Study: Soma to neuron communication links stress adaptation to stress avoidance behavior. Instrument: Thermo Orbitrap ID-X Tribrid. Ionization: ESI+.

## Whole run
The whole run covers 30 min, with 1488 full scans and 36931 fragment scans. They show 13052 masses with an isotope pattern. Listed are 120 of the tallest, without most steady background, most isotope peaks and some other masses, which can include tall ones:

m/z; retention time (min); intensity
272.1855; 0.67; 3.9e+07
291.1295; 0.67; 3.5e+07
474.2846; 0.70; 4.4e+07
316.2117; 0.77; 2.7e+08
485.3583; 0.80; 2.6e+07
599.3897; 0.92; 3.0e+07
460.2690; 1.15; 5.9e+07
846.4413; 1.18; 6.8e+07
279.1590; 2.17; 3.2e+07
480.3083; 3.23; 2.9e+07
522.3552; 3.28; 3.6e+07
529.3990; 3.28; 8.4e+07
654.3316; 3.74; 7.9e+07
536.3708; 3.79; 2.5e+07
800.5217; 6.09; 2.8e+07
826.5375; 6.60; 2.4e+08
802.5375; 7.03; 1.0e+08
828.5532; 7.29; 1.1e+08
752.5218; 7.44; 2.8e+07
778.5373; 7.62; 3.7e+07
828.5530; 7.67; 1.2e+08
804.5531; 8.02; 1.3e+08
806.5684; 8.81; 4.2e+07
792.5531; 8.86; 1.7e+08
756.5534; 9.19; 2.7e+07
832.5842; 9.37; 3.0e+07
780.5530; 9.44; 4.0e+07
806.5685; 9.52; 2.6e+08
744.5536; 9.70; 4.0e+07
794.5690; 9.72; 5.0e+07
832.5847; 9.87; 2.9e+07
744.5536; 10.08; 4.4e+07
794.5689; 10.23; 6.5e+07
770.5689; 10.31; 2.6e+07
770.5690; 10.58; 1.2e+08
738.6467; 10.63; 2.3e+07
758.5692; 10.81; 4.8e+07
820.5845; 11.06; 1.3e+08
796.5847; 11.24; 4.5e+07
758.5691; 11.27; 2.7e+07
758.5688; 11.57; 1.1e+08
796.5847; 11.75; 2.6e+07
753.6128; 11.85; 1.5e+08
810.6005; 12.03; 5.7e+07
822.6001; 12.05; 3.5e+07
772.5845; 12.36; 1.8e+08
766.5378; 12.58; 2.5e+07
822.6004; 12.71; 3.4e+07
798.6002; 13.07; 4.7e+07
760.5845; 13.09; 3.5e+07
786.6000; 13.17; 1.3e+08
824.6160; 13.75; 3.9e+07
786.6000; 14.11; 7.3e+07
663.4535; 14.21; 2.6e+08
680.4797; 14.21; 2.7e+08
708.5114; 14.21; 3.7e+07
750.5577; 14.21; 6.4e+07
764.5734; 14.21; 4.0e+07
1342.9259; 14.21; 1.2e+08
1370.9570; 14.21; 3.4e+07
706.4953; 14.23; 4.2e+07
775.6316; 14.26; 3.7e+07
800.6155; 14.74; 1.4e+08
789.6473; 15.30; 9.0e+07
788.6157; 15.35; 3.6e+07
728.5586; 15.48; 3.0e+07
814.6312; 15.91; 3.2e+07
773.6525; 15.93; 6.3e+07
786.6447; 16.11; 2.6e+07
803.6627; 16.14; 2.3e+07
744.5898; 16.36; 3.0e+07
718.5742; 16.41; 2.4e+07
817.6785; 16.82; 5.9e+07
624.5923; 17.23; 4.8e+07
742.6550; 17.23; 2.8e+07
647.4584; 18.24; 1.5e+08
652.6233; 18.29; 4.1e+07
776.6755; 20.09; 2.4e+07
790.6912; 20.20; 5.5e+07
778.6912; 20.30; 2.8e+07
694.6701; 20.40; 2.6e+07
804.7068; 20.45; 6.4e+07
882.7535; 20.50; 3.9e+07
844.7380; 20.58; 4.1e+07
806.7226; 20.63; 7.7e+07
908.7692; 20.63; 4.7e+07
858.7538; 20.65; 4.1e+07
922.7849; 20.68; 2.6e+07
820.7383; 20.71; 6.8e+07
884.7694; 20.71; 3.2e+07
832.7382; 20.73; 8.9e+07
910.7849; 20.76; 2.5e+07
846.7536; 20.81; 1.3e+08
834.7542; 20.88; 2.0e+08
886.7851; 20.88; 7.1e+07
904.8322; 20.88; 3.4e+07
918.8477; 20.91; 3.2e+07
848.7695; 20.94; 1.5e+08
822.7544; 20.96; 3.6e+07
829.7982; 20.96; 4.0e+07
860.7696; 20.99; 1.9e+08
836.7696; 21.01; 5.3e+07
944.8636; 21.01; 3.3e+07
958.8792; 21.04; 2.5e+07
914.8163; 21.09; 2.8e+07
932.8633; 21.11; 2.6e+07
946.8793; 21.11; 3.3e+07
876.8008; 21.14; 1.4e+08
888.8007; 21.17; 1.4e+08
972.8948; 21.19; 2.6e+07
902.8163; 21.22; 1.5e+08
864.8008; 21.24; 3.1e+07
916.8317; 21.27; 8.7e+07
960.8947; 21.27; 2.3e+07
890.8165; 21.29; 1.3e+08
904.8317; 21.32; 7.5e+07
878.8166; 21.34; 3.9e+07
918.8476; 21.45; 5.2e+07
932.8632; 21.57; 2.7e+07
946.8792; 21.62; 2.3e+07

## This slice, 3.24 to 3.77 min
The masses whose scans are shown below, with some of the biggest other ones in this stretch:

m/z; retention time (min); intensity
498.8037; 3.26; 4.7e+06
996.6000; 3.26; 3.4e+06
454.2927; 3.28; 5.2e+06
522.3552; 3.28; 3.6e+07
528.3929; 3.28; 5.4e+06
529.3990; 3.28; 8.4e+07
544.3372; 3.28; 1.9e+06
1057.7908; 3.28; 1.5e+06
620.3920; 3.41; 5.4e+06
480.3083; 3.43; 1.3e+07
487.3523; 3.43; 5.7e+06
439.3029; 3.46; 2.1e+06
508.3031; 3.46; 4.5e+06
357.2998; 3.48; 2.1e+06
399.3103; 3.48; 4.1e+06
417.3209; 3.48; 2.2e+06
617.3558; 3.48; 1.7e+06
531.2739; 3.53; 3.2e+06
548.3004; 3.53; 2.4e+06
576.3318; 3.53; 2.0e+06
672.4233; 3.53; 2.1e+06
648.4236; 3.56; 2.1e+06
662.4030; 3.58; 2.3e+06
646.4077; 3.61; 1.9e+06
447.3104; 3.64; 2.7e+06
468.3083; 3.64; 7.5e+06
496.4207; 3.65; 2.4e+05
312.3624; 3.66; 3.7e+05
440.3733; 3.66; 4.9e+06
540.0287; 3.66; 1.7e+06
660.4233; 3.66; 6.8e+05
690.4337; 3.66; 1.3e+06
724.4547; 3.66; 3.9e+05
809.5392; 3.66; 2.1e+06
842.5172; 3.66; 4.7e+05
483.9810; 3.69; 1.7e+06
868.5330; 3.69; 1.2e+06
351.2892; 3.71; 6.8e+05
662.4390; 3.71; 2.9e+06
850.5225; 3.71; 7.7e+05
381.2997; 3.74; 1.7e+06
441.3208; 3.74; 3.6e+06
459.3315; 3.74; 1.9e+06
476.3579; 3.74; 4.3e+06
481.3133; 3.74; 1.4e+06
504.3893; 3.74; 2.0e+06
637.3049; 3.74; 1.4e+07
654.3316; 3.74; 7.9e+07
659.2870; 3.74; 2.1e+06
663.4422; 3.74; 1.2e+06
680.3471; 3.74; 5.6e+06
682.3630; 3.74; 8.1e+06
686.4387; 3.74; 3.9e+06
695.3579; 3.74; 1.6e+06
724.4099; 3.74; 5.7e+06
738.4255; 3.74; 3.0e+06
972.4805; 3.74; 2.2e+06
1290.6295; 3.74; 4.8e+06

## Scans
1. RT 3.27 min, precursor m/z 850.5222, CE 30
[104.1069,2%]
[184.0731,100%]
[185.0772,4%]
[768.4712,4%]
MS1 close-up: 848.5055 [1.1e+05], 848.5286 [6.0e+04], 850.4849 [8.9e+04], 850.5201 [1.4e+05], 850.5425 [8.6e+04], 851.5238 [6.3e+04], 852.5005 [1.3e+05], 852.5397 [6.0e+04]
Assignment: Best ion formula, uncertain: C46H77NO11P+. The spectrum may be mixed.
Peaks:
184.0731 = C5H15NO4P+

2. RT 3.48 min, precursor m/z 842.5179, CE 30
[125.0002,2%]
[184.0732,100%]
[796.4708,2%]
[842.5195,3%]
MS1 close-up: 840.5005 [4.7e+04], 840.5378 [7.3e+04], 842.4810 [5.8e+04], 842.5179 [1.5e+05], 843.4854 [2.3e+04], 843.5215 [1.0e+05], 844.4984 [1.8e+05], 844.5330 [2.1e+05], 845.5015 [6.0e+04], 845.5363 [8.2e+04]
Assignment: Best ion formula, uncertain: C44H77NO12P+.
Peaks:
184.0732 = C5H15NO4P+
842.5195 = precursor
Chance of each structure for C44H76NO12P [M+H]+:
CCCCCC(O)C=CC1C(O)CC(O)C1CC=CCC(=O)OCC(COP(=O)([O-])OCC[N+](C)(C)C)OC(=O)CCCCCCCCc1oc(CCC)c(C)c1C 0.13
CCCCCC(O)C=CC1C(O)CC(O)C1CC=CCC(=O)OC(COC(=O)CCCCCCCCc1oc(CCC)c(C)c1C)COP(=O)([O-])OCC[N+](C)(C)C 0.11
something else 0.76

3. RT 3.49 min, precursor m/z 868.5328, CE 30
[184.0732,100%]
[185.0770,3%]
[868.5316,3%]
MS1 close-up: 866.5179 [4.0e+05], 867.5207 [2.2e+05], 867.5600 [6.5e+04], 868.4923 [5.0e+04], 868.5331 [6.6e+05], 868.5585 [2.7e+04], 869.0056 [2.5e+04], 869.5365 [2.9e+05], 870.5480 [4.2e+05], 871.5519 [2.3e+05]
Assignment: Best ion formula, uncertain: C46H79NO12P+.
Peaks:
184.0732 = C5H15NO4P+
868.5316 = precursor

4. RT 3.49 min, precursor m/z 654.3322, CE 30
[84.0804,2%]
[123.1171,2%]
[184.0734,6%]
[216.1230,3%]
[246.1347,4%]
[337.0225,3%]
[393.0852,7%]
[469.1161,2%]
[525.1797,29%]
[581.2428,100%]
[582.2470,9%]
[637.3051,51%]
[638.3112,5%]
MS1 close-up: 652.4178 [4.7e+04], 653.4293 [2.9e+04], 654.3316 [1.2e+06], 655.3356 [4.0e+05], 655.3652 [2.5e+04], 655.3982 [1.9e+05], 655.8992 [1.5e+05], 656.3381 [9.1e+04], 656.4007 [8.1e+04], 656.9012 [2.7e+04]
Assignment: Tentatively CC(C)(C)c1ccc(OP2(=O)OCC3(CO2)COP(=O)(Oc2ccc(C(C)(C)C)cc2C(C)(C)C)OC3)c(C(C)(C)C)c1 or a related isomer (C33H50O8P2, [M+NH4]+). This scan alone may not settle the call.
Peaks:
184.0734 = C5H15NO4P+
393.0852 = C15H23O8P2+
525.1797 = C25H35O8P2+
581.2428 = C29H43O8P2+ (C4H11N lost)
637.3051 = C33H51O8P2+ (NH3 lost)
Chance of each structure for C33H50O8P2 [M+NH4]+:
CC(C)(C)c1ccc(OP2(=O)OCC3(CO2)COP(=O)(Oc2ccc(C(C)(C)C)cc2C(C)(C)C)OC3)c(C(C)(C)C)c1 0.36
CC(C)(C)c1cccc(C(C)(C)C)c1OP1(=O)OCC2(CO1)COP(=O)(Oc1c(C(C)(C)C)cccc1C(C)(C)C)OC2 (in silico) 0.05
something else 0.59

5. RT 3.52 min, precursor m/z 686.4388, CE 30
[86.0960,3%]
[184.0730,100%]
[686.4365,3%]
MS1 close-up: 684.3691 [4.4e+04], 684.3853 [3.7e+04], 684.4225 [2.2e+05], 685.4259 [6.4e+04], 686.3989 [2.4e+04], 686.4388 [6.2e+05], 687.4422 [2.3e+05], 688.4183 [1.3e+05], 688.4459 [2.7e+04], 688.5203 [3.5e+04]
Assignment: Probably PS O-30:4, C36H64NO9P, as [M+H]+.
Peaks:
184.0730 = C5H15NO4P+
686.4365 = precursor

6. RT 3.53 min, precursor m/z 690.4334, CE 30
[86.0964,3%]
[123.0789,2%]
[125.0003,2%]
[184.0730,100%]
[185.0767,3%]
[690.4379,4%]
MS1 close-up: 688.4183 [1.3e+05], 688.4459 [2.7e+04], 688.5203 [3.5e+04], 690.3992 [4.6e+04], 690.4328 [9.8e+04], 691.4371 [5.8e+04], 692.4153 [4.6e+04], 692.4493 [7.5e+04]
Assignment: A weak lead: PS 29:2, C35H64NO10P, [M+H]+.
Peaks:
184.0730 = C5H15NO4P+
690.4379 = precursor

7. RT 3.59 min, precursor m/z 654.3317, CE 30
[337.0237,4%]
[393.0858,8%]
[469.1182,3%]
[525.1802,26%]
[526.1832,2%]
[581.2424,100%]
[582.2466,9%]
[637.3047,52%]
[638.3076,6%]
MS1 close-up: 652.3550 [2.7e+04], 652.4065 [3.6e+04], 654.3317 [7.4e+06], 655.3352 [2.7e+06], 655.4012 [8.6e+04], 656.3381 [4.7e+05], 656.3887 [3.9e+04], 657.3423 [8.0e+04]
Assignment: Tentatively CC(C)(C)c1ccc(OP2(=O)OCC3(CO2)COP(=O)(Oc2ccc(C(C)(C)C)cc2C(C)(C)C)OC3)c(C(C)(C)C)c1 or a related isomer (C33H50O8P2, [M+NH4]+). This scan alone may not settle the call.
Peaks:
337.0237 = C11H15O8P2+
393.0858 = C15H23O8P2+
525.1802 = C25H35O8P2+
581.2424 = C29H43O8P2+ (C4H11N lost)
637.3047 = C33H51O8P2+ (NH3 lost)
Chance of each structure for C33H50O8P2 [M+NH4]+:
CC(C)(C)c1ccc(OP2(=O)OCC3(CO2)COP(=O)(Oc2ccc(C(C)(C)C)cc2C(C)(C)C)OC3)c(C(C)(C)C)c1 0.36
CC(C)(C)c1cccc(C(C)(C)C)c1OP1(=O)OCC2(CO1)COP(=O)(Oc1c(C(C)(C)C)cccc1C(C)(C)C)OC2 (in silico) 0.05
something else 0.59

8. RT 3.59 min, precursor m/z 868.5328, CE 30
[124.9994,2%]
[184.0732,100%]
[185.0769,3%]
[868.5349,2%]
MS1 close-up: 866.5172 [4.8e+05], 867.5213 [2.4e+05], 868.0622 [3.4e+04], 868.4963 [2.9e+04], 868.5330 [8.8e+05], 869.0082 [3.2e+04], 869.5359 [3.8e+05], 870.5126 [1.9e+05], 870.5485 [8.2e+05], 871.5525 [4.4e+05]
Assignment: Best ion formula, uncertain: C46H79NO12P+.
Peaks:
184.0732 = C5H15NO4P+
868.5349 = precursor

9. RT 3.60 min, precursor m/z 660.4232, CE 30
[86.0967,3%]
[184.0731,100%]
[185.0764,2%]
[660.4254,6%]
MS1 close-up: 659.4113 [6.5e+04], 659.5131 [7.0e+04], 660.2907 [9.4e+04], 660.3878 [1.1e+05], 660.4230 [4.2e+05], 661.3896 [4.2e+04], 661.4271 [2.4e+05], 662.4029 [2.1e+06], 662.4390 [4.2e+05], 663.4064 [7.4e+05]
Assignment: A weak lead: PS O-28:3, C34H62NO9P, [M+H]+. This scan alone may not settle the call.
Peaks:
184.0731 = C5H15NO4P+
660.4254 = precursor

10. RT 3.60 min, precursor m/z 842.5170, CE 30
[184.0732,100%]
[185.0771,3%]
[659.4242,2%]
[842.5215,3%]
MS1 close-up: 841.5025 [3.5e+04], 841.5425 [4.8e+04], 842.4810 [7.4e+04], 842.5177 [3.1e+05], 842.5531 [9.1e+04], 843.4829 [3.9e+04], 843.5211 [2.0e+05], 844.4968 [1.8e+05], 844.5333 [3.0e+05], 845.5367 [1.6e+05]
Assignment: Best ion formula, uncertain: C44H77NO12P+.
Peaks:
184.0732 = C5H15NO4P+
842.5215 = precursor
Chance of each structure for C44H76NO12P [M+H]+:
CCCCCC(O)C=CC1C(O)CC(O)C1CC=CCC(=O)OCC(COP(=O)([O-])OCC[N+](C)(C)C)OC(=O)CCCCCCCCc1oc(CCC)c(C)c1C 0.13
CCCCCC(O)C=CC1C(O)CC(O)C1CC=CCC(=O)OC(COC(=O)CCCCCCCCc1oc(CCC)c(C)c1C)COP(=O)([O-])OCC[N+](C)(C)C 0.11
something else 0.76

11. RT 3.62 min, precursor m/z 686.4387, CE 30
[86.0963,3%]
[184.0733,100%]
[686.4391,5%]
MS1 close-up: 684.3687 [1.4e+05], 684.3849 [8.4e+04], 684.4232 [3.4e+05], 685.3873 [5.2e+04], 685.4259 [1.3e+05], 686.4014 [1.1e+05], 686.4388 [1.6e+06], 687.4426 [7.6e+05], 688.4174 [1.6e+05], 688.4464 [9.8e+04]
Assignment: Probably PS O-30:4, C36H64NO9P, as [M+H]+.
Peaks:
184.0733 = C5H15NO4P+
686.4391 = precursor

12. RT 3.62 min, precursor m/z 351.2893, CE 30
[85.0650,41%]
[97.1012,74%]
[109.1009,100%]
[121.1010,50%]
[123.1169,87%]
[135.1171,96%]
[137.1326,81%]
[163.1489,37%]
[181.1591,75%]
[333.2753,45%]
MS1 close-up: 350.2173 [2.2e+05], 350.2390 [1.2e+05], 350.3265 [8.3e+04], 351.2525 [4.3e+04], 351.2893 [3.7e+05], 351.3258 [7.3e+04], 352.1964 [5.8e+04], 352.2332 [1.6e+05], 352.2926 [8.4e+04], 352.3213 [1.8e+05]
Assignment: Composition C22H39O3+; not identified further.
Peaks:
85.0650 = C5H9O+
97.1012 = C7H13+
109.1009 = C8H13+
121.1010 = C9H13+
123.1169 = C9H15+
135.1171 = C10H15+
137.1326 = C10H17+
181.1591 = C12H21O+
Chance of each structure for C22H40O4 [M+H-H2O]+:
CCC=CC(CC)CC(CC)CC1(CC)CC(CC)C(CC(=O)O)OO1 0.10
something else 0.90

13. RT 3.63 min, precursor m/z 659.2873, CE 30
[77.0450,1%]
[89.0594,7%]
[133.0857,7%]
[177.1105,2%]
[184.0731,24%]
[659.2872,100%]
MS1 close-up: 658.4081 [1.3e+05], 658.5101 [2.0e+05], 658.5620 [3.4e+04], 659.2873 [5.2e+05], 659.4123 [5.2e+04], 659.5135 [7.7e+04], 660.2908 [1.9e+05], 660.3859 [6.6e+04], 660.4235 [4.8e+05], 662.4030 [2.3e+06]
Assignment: Comes out with scan 4, and the two masses fit one molecule, C33H50O8P2, as [M+NH4]+ there and [M+Na]+ here. Without that clue: By mass alone: 133.0857 C6H13O3+, 89.0594 C4H9O2+. Possible markers: 133.0857 (polyethylene glycol unit), 89.0594 (polyethylene glycol unit). Formula: undetermined. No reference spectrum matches.

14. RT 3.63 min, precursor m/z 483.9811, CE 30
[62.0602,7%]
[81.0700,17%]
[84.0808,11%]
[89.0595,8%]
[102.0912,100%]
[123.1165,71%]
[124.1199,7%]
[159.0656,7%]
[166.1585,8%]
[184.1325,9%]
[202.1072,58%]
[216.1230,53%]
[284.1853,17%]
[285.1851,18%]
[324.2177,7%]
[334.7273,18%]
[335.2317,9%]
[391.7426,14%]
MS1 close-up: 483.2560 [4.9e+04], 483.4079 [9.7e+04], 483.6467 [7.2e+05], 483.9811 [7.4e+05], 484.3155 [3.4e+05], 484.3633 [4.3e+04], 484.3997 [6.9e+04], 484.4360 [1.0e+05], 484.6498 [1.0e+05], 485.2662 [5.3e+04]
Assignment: By mass alone: 166.1585 C11H20N+, 123.1165 C9H15+, 102.0912 C5H12NO+, 89.0595 C4H9O2+, 84.0808 C5H10N+, 81.0700 C6H9+, 62.0602 C2H8NO+. Formula: undetermined. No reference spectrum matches. The spectrum may be mixed.

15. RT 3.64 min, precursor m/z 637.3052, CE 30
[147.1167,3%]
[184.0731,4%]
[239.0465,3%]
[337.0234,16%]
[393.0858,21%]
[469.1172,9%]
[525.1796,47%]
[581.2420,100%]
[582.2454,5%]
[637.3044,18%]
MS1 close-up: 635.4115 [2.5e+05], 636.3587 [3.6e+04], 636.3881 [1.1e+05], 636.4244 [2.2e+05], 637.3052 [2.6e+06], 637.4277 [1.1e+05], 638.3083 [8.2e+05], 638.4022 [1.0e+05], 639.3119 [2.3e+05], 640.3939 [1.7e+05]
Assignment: Comes out with scan 4, and together they fit one molecule, C33H50O8P2, as [M+NH4]+ there and [M+H]+ here. So this ion is probably C33H51O8P2+.
Peaks:
337.0234 = C11H15O8P2+
393.0858 = C15H23O8P2+
469.1172 = C21H27O8P2+
525.1796 = C25H35O8P2+
581.2420 = C29H43O8P2+ (C4H8 lost)
637.3044 = precursor
Chance of each structure for C33H50O8P2 [M+H]+:
CC(C)(C)c1ccc(OP2(=O)OCC3(CO2)COP(=O)(Oc2ccc(C(C)(C)C)cc2C(C)(C)C)OC3)c(C(C)(C)C)c1 0.47
something else 0.53

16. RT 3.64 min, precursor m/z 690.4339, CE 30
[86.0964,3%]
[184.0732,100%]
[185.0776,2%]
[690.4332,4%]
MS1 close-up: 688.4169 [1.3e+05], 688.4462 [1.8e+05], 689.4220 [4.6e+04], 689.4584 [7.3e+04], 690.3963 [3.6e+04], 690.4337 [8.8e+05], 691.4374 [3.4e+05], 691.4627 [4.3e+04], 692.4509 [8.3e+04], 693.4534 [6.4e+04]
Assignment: A weak lead: PS 29:2, C35H64NO10P, [M+H]+.
Peaks:
184.0732 = C5H15NO4P+
690.4332 = precursor

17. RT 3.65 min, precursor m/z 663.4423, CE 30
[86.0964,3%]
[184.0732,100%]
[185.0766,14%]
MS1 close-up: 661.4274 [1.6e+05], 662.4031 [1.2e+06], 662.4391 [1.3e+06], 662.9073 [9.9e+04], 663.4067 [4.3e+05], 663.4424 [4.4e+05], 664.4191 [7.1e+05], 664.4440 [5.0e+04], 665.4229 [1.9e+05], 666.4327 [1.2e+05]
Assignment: A weak lead: PS O-28:2, C34H64NO9P, [M+H]+. What was isolated is the M+1 isotope of that ion. The spectrum may be mixed.

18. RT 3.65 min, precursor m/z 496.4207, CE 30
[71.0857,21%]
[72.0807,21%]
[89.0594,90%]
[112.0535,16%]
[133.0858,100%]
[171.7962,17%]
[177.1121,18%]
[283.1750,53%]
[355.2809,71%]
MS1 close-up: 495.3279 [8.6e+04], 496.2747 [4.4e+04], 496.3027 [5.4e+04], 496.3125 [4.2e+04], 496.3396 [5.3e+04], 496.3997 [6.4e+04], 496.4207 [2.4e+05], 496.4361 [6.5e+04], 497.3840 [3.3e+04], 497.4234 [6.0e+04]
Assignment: Composition C26H58NO7+; not identified further.
Peaks:
71.0857 = C5H11+
283.1750 = C12H27O7+

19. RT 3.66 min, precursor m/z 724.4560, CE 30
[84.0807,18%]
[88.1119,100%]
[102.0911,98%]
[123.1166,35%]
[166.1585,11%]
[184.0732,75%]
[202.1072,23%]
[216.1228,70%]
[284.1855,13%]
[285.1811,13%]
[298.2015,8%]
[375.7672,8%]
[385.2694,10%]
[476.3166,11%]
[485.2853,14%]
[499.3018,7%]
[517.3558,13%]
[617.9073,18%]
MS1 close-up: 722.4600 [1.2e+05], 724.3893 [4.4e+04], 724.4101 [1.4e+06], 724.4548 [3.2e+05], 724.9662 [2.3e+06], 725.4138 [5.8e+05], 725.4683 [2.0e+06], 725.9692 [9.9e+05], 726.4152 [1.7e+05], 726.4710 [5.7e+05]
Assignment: By mass alone: 166.1585 C11H20N+, 123.1166 C9H15+, 102.0911 C5H12NO+, 88.1119 C5H14N+, 84.0807 C5H10N+. Possible markers: 84.0807 (lysine or pipecolate immonium). Formula: undetermined. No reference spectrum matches. The spectrum may be mixed.

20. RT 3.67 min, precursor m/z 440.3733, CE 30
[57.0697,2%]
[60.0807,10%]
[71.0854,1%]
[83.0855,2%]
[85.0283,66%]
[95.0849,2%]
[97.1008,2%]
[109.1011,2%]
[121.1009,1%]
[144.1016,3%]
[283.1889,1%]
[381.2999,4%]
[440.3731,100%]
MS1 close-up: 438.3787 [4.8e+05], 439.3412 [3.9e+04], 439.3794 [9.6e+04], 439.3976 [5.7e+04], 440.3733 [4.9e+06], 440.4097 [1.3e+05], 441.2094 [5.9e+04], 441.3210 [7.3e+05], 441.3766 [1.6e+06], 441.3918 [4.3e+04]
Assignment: CAR 19:1, C26H49NO4, [M+H]+; acylcarnitine by its class-specific fragments.
Peaks:
60.0807 = C3H10N+
85.0283 = C4H5O2+
144.1016 = C7H14NO2+
381.2999 = C23H41O4+ (C3H9N lost)
440.3731 = precursor

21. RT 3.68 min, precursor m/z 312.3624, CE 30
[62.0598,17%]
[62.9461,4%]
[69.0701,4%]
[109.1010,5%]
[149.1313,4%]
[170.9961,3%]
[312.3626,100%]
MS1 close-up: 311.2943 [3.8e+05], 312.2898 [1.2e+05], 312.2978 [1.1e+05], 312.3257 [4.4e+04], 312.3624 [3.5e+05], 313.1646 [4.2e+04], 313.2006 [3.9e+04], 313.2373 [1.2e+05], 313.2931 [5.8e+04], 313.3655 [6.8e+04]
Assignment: By mass alone: 109.1010 C8H13+, 69.0701 C5H9+, 62.0598 C2H8NO+. Formula: undetermined. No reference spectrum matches.

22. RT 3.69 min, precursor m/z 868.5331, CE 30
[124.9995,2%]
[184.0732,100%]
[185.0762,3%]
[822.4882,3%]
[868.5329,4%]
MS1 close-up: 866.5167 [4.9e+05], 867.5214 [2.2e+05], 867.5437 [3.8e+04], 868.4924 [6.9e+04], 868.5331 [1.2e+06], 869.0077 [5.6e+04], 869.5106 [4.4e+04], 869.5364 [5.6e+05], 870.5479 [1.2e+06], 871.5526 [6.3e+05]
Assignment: Best ion formula, uncertain: C46H79NO12P+.
Peaks:
184.0732 = C5H15NO4P+
868.5329 = precursor

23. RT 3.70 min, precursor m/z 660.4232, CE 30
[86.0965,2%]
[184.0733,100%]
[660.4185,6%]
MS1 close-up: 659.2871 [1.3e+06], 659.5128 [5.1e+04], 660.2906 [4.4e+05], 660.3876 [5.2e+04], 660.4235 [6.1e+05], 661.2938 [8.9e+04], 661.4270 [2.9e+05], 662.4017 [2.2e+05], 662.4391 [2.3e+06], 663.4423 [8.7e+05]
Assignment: A weak lead: PS 28:1, C34H64NO10P, [M+H-H2O]+. This scan alone may not settle the call.
Peaks:
184.0733 = C5H15NO4P+
660.4185 = precursor

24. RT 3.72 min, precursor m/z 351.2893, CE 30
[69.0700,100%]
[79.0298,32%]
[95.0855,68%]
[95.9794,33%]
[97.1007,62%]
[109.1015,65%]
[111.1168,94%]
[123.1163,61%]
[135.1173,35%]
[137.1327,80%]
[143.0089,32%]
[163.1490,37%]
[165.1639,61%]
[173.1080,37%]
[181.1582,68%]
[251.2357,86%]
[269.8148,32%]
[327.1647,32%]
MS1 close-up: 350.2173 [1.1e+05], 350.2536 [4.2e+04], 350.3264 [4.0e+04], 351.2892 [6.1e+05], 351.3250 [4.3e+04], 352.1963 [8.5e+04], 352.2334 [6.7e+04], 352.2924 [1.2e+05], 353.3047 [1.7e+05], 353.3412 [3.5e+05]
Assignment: Composition C22H39O3+; not identified further.
Peaks:
69.0700 = C5H9+
95.0855 = C7H11+
97.1007 = C7H13+
109.1015 = C8H13+
111.1168 = C8H15+
123.1163 = C9H15+
135.1173 = C10H15+
137.1327 = C10H17+
165.1639 = C12H21+
181.1582 = C12H21O+
251.2357 = C17H31O+

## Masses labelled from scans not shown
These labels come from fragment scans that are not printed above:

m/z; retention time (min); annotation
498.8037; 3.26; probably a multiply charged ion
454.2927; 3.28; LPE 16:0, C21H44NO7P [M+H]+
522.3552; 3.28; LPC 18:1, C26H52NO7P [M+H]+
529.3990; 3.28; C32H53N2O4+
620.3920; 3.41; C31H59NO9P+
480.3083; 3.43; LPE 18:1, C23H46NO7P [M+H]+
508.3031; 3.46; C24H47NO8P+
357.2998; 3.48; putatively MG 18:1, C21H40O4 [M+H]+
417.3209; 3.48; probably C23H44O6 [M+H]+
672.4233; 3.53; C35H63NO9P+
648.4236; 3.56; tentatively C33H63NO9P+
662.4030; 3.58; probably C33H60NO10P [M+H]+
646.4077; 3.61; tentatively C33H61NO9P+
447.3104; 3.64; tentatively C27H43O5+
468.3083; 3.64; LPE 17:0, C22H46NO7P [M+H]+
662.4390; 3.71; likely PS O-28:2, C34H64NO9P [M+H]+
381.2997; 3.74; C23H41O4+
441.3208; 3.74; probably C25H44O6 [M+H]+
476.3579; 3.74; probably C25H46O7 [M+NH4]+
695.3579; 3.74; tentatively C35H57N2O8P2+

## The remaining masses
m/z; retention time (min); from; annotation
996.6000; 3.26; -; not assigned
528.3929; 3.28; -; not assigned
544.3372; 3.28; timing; probably [M+Na]+ of the molecule that gives 522.3552 (LPC 18:1)
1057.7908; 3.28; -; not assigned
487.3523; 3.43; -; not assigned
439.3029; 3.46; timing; probably [M+Na]+ of the molecule that gives 417.3209 (C23H44O6)
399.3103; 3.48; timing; probably [M+H-H2O]+ of the molecule that gives 417.3209 (C23H44O6)
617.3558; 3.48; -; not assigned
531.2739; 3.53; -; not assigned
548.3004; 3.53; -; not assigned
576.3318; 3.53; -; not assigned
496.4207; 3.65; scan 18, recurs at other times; C26H58NO7+ (perhaps background, or a peak's tail)
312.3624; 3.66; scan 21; not assigned
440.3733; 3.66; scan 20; CAR 19:1, C26H49NO4 [M+H]+
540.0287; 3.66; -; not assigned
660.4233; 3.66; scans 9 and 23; tentatively PS O-28:3, C34H62NO9P [M+H]+
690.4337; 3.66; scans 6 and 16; tentatively PS 29:2, C35H64NO10P [M+H]+
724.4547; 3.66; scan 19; not assigned
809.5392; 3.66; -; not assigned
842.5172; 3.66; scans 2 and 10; tentatively C44H77NO12P+
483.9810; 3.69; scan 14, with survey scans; probably an isotope peak of 483.6465
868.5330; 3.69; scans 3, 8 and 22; tentatively C46H79NO12P+
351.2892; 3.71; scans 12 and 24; C22H39O3+
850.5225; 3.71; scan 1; tentatively C46H77NO11P+ (the spectrum may be mixed)
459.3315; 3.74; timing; probably [M+H]+ of the molecule that gives 476.3579 (C25H46O7)
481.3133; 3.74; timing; probably [M+Na]+ of the molecule that gives 476.3579 (C25H46O7)
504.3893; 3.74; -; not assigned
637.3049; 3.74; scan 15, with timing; probably [M+H]+ of the molecule that gives 654.3316 (C33H50O8P2), usually a lab contaminant
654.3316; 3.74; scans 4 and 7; tentatively CC(C)(C)c1ccc(OP2(=O)OCC3(CO2)COP(=O)(Oc2ccc(C(C)(C)C)cc2C(C)(C)C)OC3)c(C(C)(C)C)c1 or an isomer, C33H50O8P2 [M+NH4]+, usually a lab contaminant
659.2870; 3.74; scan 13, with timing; probably [M+Na]+ of the molecule that gives 654.3316 (C33H50O8P2), usually a lab contaminant
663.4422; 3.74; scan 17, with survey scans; probably an isotope peak of 662.4390
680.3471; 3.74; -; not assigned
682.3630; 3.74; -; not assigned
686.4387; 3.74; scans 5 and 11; likely PS O-30:4, C36H64NO9P [M+H]+
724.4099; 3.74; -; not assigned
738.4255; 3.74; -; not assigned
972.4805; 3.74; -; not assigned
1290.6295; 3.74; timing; probably [2M+NH4]+ of the molecule that gives 654.3316 (C33H50O8P2), usually a lab contaminant

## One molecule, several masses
- At 3.28 min, 2 masses probably come from one molecule, LPC 18:1 (C26H52NO7P): 522.3552 [M+H]+ and 544.3372 [M+Na]+.
- At 3.48 min, 3 masses probably come from one molecule, C23H44O6: 417.3209 [M+H]+, 439.3029 [M+Na]+ and 399.3103 [M+H-H2O]+.
- At 3.74 min, 4 masses probably come from one molecule, tentatively CC(C)(C)c1ccc(OP2(=O)OCC3(CO2)COP(=O)(Oc2ccc(C(C)(C)C)cc2C(C)(C)C)OC3)c(C(C)(C)C)c1 or an isomer (C33H50O8P2), usually a lab contaminant: 654.3316 [M+NH4]+, 637.3049 [M+H]+, 659.2870 [M+Na]+ and 1290.6295 [2M+NH4]+.
- At 3.74 min, 3 masses probably come from one molecule, C25H46O7: 476.3579 [M+NH4]+, 459.3315 [M+H]+ and 481.3133 [M+Na]+.